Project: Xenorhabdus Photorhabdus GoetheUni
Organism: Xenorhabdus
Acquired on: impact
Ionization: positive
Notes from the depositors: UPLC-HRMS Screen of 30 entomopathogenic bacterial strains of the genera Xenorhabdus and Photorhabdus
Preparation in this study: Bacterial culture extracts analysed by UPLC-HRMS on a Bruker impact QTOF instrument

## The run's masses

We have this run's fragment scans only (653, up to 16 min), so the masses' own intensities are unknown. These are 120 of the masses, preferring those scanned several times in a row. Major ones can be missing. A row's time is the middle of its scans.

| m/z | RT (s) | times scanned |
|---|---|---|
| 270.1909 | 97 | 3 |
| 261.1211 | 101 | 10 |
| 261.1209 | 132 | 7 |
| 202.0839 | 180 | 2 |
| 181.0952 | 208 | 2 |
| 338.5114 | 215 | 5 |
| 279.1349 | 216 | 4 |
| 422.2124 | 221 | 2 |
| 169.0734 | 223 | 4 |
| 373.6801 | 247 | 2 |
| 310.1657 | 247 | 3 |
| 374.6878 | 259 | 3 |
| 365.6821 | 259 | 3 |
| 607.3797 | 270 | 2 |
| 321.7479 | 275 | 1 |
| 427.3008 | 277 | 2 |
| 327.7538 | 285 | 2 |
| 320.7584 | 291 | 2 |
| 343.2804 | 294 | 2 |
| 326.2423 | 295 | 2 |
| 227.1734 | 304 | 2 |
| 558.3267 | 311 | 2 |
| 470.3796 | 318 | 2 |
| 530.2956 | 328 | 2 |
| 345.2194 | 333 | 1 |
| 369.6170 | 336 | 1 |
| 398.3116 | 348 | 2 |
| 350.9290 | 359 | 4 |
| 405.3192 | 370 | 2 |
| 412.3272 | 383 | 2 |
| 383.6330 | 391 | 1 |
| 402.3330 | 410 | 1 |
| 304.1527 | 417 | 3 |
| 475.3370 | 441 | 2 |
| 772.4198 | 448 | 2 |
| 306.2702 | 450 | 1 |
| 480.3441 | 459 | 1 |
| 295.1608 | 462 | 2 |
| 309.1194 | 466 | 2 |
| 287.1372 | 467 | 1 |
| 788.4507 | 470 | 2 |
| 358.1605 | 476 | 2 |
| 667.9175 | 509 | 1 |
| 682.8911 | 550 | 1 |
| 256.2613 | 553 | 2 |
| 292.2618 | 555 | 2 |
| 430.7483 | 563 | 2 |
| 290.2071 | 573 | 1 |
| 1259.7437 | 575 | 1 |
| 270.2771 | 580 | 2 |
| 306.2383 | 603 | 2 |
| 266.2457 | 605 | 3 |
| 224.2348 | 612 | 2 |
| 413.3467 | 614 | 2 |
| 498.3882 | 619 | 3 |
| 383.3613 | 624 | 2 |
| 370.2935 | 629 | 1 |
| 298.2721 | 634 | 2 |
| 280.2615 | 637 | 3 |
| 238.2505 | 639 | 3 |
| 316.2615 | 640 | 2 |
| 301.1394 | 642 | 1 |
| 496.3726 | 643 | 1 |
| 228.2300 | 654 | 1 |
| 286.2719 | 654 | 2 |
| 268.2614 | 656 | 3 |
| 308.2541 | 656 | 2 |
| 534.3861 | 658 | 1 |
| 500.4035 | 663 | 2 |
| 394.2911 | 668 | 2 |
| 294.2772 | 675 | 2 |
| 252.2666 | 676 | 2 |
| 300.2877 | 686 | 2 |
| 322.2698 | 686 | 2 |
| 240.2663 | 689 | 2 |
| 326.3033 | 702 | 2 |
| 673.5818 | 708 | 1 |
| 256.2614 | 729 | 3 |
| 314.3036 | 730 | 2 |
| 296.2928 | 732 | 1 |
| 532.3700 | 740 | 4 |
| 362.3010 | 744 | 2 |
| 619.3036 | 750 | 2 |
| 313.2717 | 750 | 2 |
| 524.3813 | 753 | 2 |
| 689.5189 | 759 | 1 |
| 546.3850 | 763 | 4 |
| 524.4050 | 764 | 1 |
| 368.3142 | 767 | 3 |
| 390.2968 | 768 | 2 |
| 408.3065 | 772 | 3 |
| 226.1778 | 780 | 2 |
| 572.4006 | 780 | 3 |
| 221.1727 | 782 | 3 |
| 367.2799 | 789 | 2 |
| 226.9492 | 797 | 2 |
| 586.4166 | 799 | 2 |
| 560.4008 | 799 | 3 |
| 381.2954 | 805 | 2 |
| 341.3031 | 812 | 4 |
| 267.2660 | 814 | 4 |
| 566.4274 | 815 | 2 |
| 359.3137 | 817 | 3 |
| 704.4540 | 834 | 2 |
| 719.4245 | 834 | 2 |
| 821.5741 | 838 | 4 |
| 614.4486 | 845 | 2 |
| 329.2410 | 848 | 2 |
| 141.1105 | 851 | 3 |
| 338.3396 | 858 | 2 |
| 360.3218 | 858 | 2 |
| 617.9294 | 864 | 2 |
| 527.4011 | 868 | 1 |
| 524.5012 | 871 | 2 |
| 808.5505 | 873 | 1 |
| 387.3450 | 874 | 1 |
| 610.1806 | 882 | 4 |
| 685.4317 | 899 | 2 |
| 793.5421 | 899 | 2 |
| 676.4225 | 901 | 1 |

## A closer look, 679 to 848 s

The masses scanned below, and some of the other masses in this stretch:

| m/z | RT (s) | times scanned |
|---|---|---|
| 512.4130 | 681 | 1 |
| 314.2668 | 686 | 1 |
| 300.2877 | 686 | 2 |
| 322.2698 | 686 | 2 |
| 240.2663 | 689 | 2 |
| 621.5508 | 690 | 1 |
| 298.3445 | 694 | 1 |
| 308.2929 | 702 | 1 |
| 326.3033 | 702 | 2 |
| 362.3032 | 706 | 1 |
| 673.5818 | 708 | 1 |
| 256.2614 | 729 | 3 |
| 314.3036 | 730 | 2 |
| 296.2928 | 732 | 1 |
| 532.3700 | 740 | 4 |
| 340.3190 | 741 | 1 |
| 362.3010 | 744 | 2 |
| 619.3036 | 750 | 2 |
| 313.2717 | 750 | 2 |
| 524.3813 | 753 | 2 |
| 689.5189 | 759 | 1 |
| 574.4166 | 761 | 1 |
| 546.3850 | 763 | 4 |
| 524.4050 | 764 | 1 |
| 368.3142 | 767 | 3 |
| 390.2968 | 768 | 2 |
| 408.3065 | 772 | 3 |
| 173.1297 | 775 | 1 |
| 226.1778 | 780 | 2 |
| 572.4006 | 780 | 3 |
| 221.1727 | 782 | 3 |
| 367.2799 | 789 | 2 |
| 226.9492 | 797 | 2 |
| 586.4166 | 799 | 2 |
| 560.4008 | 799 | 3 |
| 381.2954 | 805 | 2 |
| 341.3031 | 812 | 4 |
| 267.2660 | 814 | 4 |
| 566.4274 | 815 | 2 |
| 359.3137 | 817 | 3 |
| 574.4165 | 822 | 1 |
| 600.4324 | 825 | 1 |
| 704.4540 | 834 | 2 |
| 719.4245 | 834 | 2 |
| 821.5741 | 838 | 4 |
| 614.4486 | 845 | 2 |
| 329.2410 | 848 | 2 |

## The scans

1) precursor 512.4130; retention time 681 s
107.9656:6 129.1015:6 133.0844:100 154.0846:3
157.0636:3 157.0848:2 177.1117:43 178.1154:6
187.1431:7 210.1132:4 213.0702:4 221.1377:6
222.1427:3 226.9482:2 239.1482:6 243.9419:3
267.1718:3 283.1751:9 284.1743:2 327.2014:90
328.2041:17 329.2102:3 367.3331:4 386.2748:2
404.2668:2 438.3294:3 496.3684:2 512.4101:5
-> Ion C26H58NO8+, likely [M+NH4]+ of C26H54O8; structure open. Estimated probability 0.92. Class: Organooxygen compounds.
Chance of each structure for C26H54O8 [M+NH4]+:
  Dodecylheptaglycol, CCCCCCCCCCCCOCCOCCOCCOCCOCCOCCOCCO (38%)
  CCCCCCCCCCC(C)OCCOCCOCCOCCOCCOCCOCCO (in silico) (4%)
  CCCCCCCC(CCCC)OCCOCCOCCOCCOCCOCCOCCO (4%)
  something else (54%)
Fragment ions:
  m/z 133.0844 C6H13O3+
  m/z 177.1117 C8H17O4+
  m/z 221.1377 C10H21O5+
  m/z 239.1482 C10H23O6+
  m/z 283.1751 C12H27O7+
  m/z 327.2014 C14H31O8+
  m/z 512.4101 precursor

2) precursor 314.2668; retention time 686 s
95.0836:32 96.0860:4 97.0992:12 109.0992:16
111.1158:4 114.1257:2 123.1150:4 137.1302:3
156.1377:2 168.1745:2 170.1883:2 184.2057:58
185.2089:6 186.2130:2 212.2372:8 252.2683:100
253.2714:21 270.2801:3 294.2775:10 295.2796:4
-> Ion C18H36NO3+, likely [M+H]+ of C18H35NO3; structure open. Estimated probability 0.81.
Fragment ions:
  m/z 95.0836 C7H11+
  m/z 97.0992 C7H13+
  m/z 109.0992 C8H13+
  m/z 111.1158 C8H15+
  m/z 123.1150 C9H15+
  m/z 184.2057 C12H26N+
  m/z 212.2372 C14H30N+
  m/z 252.2683 C17H34N+

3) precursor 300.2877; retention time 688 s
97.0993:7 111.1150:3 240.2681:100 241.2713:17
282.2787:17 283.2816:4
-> Ion C18H38NO2+, likely [M+H]+ of C18H37NO2; structure open. Estimated probability 0.98.
Chance of each structure for C18H37NO2 [M+H]+:
  N-[(2S,3R)-3-hydroxyhexadecan-2-yl]acetamide, CCCCCCCCCCCCCC(O)C(C)NC(C)=O (22%)
  N-(16-hydroxyhexadecyl)acetamide, CC(=O)NCCCCCCCCCCCCCCCCO (18%)
  N-(2-hydroxyhexadecan-6-yl)acetamide, CCCCCCCCCCC(CCCC(C)O)NC(C)=O (3%)
  something else (57%)
Fragment ions:
  m/z 97.0993 C7H13+
  m/z 240.2681 C16H34N+
  m/z 282.2787 C18H36NO+

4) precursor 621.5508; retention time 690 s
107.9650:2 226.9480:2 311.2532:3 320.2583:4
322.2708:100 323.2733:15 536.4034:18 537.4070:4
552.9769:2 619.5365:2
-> Elutes with scan 3, and the two masses fit one molecule, C18H37NO2, as [M+H]+ there and [2M+Na]+ here. The ion is then C36H74N2NaO4+.

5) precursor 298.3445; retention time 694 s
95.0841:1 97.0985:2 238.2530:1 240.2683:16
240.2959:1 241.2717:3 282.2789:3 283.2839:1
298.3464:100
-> The ion is C20H44N+. Estimated probability 0.99. Class: Organonitrogen compounds.
Chance of each structure:
  Dymanthine, CCCCCCCCCCCCCCCCCCN(C)C as [M+H]+ (14%)
  tributyl(octyl)azanium, CCCCCCCC[N+](CCCC)(CCCC)CCCC as [M]+ (3%)
  something else (83%)
Fragment ions:
  m/z 97.0985 C7H13+
  m/z 240.2683 C16H34N+
  m/z 298.3464 precursor

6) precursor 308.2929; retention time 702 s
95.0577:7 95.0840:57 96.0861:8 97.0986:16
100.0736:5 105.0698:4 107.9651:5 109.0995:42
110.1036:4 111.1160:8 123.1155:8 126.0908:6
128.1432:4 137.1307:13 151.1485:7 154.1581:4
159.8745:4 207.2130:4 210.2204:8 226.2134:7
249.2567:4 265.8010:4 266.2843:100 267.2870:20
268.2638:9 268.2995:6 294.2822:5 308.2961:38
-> The ion is C20H38NO+. Estimated probability 0.99.
Chance of each structure for C20H37NO [M+H]+:
  N-[(9Z,12Z)-octadeca-9,12-dienyl]acetamide, CCCCCC=CCC=CCCCCCCCCNC(C)=O (40%)
  something else (60%)
Fragment ions:
  m/z 95.0840 C7H11+
  m/z 97.0986 C7H13+
  m/z 100.0736 C5H10NO+
  m/z 109.0995 C8H13+
  m/z 111.1160 C8H15+
  m/z 123.1155 C9H15+
  m/z 126.0908 C7H12NO+
  m/z 137.1307 C10H17+
  m/z 151.1485 C11H19+
  m/z 154.1581 C10H20N+
  m/z 210.2204 C14H28N+
  m/z 226.2134 C14H28NO+
  m/z 249.2567 C18H33+
  m/z 266.2843 C18H36N+
  m/z 268.2638 C17H34NO+

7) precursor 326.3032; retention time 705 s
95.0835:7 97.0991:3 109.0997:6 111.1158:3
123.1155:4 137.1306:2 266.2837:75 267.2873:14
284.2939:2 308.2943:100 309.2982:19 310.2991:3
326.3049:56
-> The ion is C20H40NO2+. Estimated probability 1.00.
Fragment ions:
  m/z 95.0835 C7H11+
  m/z 109.0997 C8H13+
  m/z 266.2837 C18H36N+
  m/z 308.2943 C20H38NO+
  m/z 326.3049 precursor

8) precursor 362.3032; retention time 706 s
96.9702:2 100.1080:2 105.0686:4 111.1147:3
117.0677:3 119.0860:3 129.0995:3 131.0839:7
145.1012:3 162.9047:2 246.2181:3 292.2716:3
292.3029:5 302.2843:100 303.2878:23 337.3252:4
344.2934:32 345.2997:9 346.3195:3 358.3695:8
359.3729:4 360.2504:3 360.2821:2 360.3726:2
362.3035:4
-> The ion is C23H40NO2+. Estimated probability 0.99.
Fragment ions:
  m/z 131.0839 C10H11+
  m/z 302.2843 C21H36N+
  m/z 344.2934 C23H38NO+
  m/z 362.3035 precursor

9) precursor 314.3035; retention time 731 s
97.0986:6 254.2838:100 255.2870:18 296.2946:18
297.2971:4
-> Ion C19H40NO2+, likely [M+H]+ of C19H39NO2; structure open. Estimated probability 0.99. Class: Carboxylic acids and derivatives.
Chance of each structure for C19H39NO2 [M+H]+:
  CCCCCCCCCCCCCCC(O)C(C)NC(C)=O (in silico) (10%)
  something else (90%)
Fragment ions:
  m/z 97.0986 C7H13+
  m/z 254.2838 C17H36N+
  m/z 296.2946 C19H38NO+

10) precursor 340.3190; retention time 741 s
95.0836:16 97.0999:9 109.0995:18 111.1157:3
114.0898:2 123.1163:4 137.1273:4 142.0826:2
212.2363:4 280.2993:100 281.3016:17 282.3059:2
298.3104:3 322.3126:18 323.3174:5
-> Ion C21H42NO2+, likely [M+H]+ of C21H41NO2; structure open. Estimated probability 0.96.
Fragment ions:
  m/z 95.0836 C7H11+
  m/z 97.0999 C7H13+
  m/z 109.0995 C8H13+
  m/z 280.2993 C19H38N+

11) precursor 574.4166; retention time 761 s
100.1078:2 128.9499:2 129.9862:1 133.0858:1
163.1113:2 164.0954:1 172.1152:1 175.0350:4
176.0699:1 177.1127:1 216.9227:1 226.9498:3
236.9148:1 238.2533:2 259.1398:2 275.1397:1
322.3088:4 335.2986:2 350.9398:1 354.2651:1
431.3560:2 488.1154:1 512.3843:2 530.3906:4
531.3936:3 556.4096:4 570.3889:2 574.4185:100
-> Formula candidates: C33H56N3O5+ 0.25.

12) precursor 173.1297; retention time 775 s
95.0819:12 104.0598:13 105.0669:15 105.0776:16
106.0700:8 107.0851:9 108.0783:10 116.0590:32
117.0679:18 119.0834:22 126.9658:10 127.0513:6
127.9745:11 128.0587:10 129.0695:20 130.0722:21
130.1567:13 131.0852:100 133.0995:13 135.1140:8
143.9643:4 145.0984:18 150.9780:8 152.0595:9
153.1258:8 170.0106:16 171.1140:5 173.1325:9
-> Best ion formula, uncertain: C13H17+. A better scan would help confirm this. Estimated probability 0.80.
Fragment ions:
  m/z 107.0851 C8H11+
  m/z 117.0679 C9H9+
  m/z 119.0834 C9H11+
  m/z 129.0695 C10H9+
  m/z 131.0852 C10H11+
  m/z 133.0995 C10H13+
  m/z 135.1140 C10H15+
  m/z 145.0984 C11H13+
  m/z 173.1325 precursor

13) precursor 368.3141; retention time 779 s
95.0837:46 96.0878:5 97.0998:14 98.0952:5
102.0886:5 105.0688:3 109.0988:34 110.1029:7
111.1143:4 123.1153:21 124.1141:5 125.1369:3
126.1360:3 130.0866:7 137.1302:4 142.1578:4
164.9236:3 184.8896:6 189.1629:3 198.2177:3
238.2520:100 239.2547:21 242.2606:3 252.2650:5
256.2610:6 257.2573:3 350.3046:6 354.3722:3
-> The ion is C22H42NO3+. Estimated probability 1.00.
Fragment ions:
  m/z 95.0837 C7H11+
  m/z 97.0998 C7H13+
  m/z 98.0952 C6H12N+
  m/z 102.0886 C5H12NO+
  m/z 109.0988 C8H13+
  m/z 111.1143 C8H15+
  m/z 123.1153 C9H15+
  m/z 130.0866 C6H12NO2+
  m/z 137.1302 C10H17+
  m/z 238.2520 C16H32N+
  m/z 252.2650 C17H34N+
  m/z 256.2610 C16H34NO+
  m/z 350.3046 C22H40NO2+

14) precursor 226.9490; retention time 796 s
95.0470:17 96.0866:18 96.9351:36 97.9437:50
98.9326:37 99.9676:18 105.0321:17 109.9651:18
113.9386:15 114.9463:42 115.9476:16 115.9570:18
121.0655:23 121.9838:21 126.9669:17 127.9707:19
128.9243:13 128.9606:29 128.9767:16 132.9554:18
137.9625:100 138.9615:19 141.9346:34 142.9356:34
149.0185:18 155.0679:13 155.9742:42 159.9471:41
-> Not annotated.

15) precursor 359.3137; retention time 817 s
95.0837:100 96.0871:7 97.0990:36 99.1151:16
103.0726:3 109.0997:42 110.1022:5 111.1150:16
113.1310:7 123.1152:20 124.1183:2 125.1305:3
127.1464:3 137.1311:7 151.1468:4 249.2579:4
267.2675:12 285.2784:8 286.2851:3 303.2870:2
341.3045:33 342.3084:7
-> [M+H]+ of MG 18:0, C21H42O4. Estimated probability 0.90.
Fragment ions:
  m/z 95.0837 C7H11+
  m/z 97.0990 C7H13+
  m/z 99.1151 C7H15+
  m/z 109.0997 C8H13+
  m/z 111.1150 C8H15+
  m/z 113.1310 C8H17+
  m/z 123.1152 C9H15+
  m/z 137.1311 C10H17+
  m/z 151.1468 C11H19+
  m/z 267.2675 C18H35O+
  m/z 285.2784 C18H37O2+
  m/z 341.3045 C21H41O3+

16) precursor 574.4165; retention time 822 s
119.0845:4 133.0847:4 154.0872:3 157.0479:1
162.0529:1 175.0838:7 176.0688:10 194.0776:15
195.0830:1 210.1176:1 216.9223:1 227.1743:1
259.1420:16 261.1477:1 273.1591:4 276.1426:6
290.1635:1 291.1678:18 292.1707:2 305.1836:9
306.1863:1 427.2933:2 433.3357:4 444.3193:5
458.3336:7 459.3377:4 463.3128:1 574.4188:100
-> Formula candidates: C33H56N3O5+ 0.13.

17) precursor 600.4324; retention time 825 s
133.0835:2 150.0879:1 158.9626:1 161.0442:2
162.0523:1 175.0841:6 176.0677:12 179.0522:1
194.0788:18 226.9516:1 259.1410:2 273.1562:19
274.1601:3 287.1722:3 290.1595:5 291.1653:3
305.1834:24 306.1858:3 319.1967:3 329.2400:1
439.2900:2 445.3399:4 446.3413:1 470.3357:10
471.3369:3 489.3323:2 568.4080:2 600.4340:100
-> Formula candidates: C33H63NO6P+ 0.13.

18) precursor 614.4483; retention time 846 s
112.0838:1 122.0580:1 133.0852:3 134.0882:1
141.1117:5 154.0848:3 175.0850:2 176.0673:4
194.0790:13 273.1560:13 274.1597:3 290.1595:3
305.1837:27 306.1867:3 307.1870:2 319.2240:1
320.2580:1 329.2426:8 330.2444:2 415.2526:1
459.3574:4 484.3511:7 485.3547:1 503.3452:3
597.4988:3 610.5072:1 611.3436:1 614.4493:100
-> Formula candidates: C34H65NO6P+ 0.17.

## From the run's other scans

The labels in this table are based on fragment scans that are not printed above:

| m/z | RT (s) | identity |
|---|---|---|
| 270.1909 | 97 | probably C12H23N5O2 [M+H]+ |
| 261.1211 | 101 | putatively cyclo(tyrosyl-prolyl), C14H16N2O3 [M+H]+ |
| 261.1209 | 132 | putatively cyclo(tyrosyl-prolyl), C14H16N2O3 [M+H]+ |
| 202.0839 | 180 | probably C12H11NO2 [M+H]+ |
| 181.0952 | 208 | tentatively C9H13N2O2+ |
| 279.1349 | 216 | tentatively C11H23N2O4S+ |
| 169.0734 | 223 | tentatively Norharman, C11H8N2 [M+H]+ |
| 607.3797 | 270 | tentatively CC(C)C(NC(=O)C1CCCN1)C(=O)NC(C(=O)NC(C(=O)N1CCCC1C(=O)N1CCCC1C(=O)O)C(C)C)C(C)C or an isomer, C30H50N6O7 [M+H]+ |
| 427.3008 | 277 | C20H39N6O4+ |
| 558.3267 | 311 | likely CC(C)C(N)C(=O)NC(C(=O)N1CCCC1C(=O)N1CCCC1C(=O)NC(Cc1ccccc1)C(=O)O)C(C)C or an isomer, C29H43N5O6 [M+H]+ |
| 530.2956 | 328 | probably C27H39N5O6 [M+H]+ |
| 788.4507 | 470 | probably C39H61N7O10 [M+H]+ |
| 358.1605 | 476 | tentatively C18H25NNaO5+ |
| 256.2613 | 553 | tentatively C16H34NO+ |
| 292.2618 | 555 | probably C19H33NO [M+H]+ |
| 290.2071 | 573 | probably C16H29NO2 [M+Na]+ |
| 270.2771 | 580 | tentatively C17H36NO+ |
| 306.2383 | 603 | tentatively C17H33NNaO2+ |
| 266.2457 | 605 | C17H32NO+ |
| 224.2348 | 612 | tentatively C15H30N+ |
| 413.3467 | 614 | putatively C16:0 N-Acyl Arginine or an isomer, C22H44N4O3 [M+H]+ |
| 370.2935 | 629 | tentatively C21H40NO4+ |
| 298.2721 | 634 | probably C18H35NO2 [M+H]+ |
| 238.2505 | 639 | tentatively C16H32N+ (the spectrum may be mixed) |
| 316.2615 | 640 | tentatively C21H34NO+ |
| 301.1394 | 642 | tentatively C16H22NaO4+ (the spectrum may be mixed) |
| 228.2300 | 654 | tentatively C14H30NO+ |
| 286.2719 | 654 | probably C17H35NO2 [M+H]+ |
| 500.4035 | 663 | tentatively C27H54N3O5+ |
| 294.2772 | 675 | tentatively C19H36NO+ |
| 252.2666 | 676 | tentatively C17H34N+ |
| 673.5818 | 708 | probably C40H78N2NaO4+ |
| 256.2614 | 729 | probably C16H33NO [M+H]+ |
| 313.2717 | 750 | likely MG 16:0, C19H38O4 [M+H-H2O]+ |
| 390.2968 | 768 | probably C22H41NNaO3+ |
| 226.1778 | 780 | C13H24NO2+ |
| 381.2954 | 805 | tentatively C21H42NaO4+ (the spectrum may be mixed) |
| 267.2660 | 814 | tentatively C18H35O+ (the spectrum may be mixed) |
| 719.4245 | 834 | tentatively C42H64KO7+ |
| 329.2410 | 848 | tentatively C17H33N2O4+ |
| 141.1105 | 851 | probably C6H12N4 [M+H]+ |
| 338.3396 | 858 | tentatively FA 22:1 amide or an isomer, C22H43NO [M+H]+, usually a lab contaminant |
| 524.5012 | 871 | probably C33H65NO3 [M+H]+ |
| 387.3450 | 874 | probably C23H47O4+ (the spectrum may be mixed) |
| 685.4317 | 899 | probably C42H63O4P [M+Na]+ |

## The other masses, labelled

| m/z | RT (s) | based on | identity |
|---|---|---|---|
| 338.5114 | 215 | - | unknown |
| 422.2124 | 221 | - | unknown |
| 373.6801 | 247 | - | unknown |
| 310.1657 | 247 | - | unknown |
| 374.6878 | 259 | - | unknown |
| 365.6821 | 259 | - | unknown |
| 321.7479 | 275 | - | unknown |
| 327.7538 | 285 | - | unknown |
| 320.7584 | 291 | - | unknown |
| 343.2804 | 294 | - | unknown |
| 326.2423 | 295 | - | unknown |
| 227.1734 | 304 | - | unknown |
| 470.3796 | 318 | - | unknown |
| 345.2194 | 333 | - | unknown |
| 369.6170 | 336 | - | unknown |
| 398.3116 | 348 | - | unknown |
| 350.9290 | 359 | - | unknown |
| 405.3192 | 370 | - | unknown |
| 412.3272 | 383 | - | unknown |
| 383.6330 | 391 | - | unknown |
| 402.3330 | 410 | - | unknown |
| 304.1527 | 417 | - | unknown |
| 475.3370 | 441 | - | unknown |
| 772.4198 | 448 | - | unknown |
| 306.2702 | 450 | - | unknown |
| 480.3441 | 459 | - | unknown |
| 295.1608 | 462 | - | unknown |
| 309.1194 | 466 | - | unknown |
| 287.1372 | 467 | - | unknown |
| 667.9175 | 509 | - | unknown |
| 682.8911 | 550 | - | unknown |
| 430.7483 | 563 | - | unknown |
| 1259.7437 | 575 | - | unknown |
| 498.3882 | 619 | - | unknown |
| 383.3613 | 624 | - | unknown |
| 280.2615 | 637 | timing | probably [M+H-H2O]+ of the molecule that gives 298.2721 (C18H35NO2) |
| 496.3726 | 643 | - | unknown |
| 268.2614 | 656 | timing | probably [M+H-H2O]+ of the molecule that gives 286.2719 (C17H35NO2) |
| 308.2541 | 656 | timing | probably [M+Na]+ of the molecule that gives 286.2719 (C17H35NO2) |
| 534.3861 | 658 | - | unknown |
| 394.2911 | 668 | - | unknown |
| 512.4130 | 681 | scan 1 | probably C26H54O8 [M+NH4]+ |
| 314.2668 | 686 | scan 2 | probably C18H35NO3 [M+H]+ |
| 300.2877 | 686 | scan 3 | probably C18H37NO2 [M+H]+ |
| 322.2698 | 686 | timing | probably [M+Na]+ of the molecule that gives 300.2877 (C18H37NO2) |
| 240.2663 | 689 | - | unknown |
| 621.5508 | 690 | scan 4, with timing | probably [2M+Na]+ of the molecule that gives 300.2877 (C18H37NO2) |
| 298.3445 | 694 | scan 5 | C20H44N+ |
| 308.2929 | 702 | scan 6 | C20H38NO+ |
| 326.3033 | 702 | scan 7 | C20H40NO2+ |
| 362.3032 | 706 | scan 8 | C23H40NO2+ |
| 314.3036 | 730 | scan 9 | probably C19H39NO2 [M+H]+ |
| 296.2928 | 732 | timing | probably [M+H-H2O]+ of the molecule that gives 314.3036 (C19H39NO2) |
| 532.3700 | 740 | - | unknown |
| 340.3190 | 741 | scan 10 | probably C21H41NO2 [M+H]+ |
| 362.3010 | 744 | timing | probably [M+Na]+ of the molecule that gives 340.3190 (C21H41NO2) |
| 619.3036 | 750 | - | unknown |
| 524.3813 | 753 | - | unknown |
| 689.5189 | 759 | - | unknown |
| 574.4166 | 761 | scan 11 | unknown |
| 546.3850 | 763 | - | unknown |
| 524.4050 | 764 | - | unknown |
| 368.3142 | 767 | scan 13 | C22H42NO3+ |
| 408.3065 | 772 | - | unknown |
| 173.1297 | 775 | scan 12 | tentatively C13H17+ |
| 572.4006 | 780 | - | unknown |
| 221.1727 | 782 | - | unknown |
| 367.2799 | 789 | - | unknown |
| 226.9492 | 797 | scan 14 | unknown |
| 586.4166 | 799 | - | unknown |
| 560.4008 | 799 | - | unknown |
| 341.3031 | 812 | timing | probably [M+H-H2O]+ of the molecule that gives 359.3137 (MG 18:0) |
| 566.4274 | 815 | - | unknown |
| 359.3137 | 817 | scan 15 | MG 18:0, C21H42O4 [M+H]+ |
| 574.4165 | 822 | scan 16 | unknown |
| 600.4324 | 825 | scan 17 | unknown |
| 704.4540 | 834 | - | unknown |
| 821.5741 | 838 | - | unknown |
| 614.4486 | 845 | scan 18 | unknown |
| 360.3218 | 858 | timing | probably [M+Na]+ of the molecule that gives 338.3396 (tentatively FA 22:1 amide or an isomer), usually a lab contaminant |
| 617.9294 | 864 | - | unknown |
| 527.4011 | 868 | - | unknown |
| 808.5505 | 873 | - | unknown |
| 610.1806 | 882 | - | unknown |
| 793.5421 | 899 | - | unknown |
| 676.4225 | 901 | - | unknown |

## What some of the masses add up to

- At 634 s, 2 masses probably come from one molecule, C18H35NO2: 298.2721 [M+H]+ and 280.2615 [M+H-H2O]+.
- At 654 s, 3 masses probably come from one molecule, C17H35NO2: 286.2719 [M+H]+, 308.2541 [M+Na]+ and 268.2614 [M+H-H2O]+.
- At 686 s, 3 masses probably come from one molecule, C18H37NO2: 300.2877 [M+H]+, 322.2698 [M+Na]+ and 621.5508 [2M+Na]+.
- At 730 s, 2 masses probably come from one molecule, C19H39NO2: 314.3036 [M+H]+ and 296.2928 [M+H-H2O]+.
- At 741 s, 2 masses probably come from one molecule, C21H41NO2: 340.3190 [M+H]+ and 362.3010 [M+Na]+.
- At 817 s, 2 masses probably come from one molecule, MG 18:0 (C21H42O4): 359.3137 [M+H]+ and 341.3031 [M+H-H2O]+.
- At 858 s, 2 masses probably come from one molecule, tentatively FA 22:1 amide or an isomer (C22H43NO), usually a lab contaminant: 338.3396 [M+H]+ and 360.3218 [M+Na]+.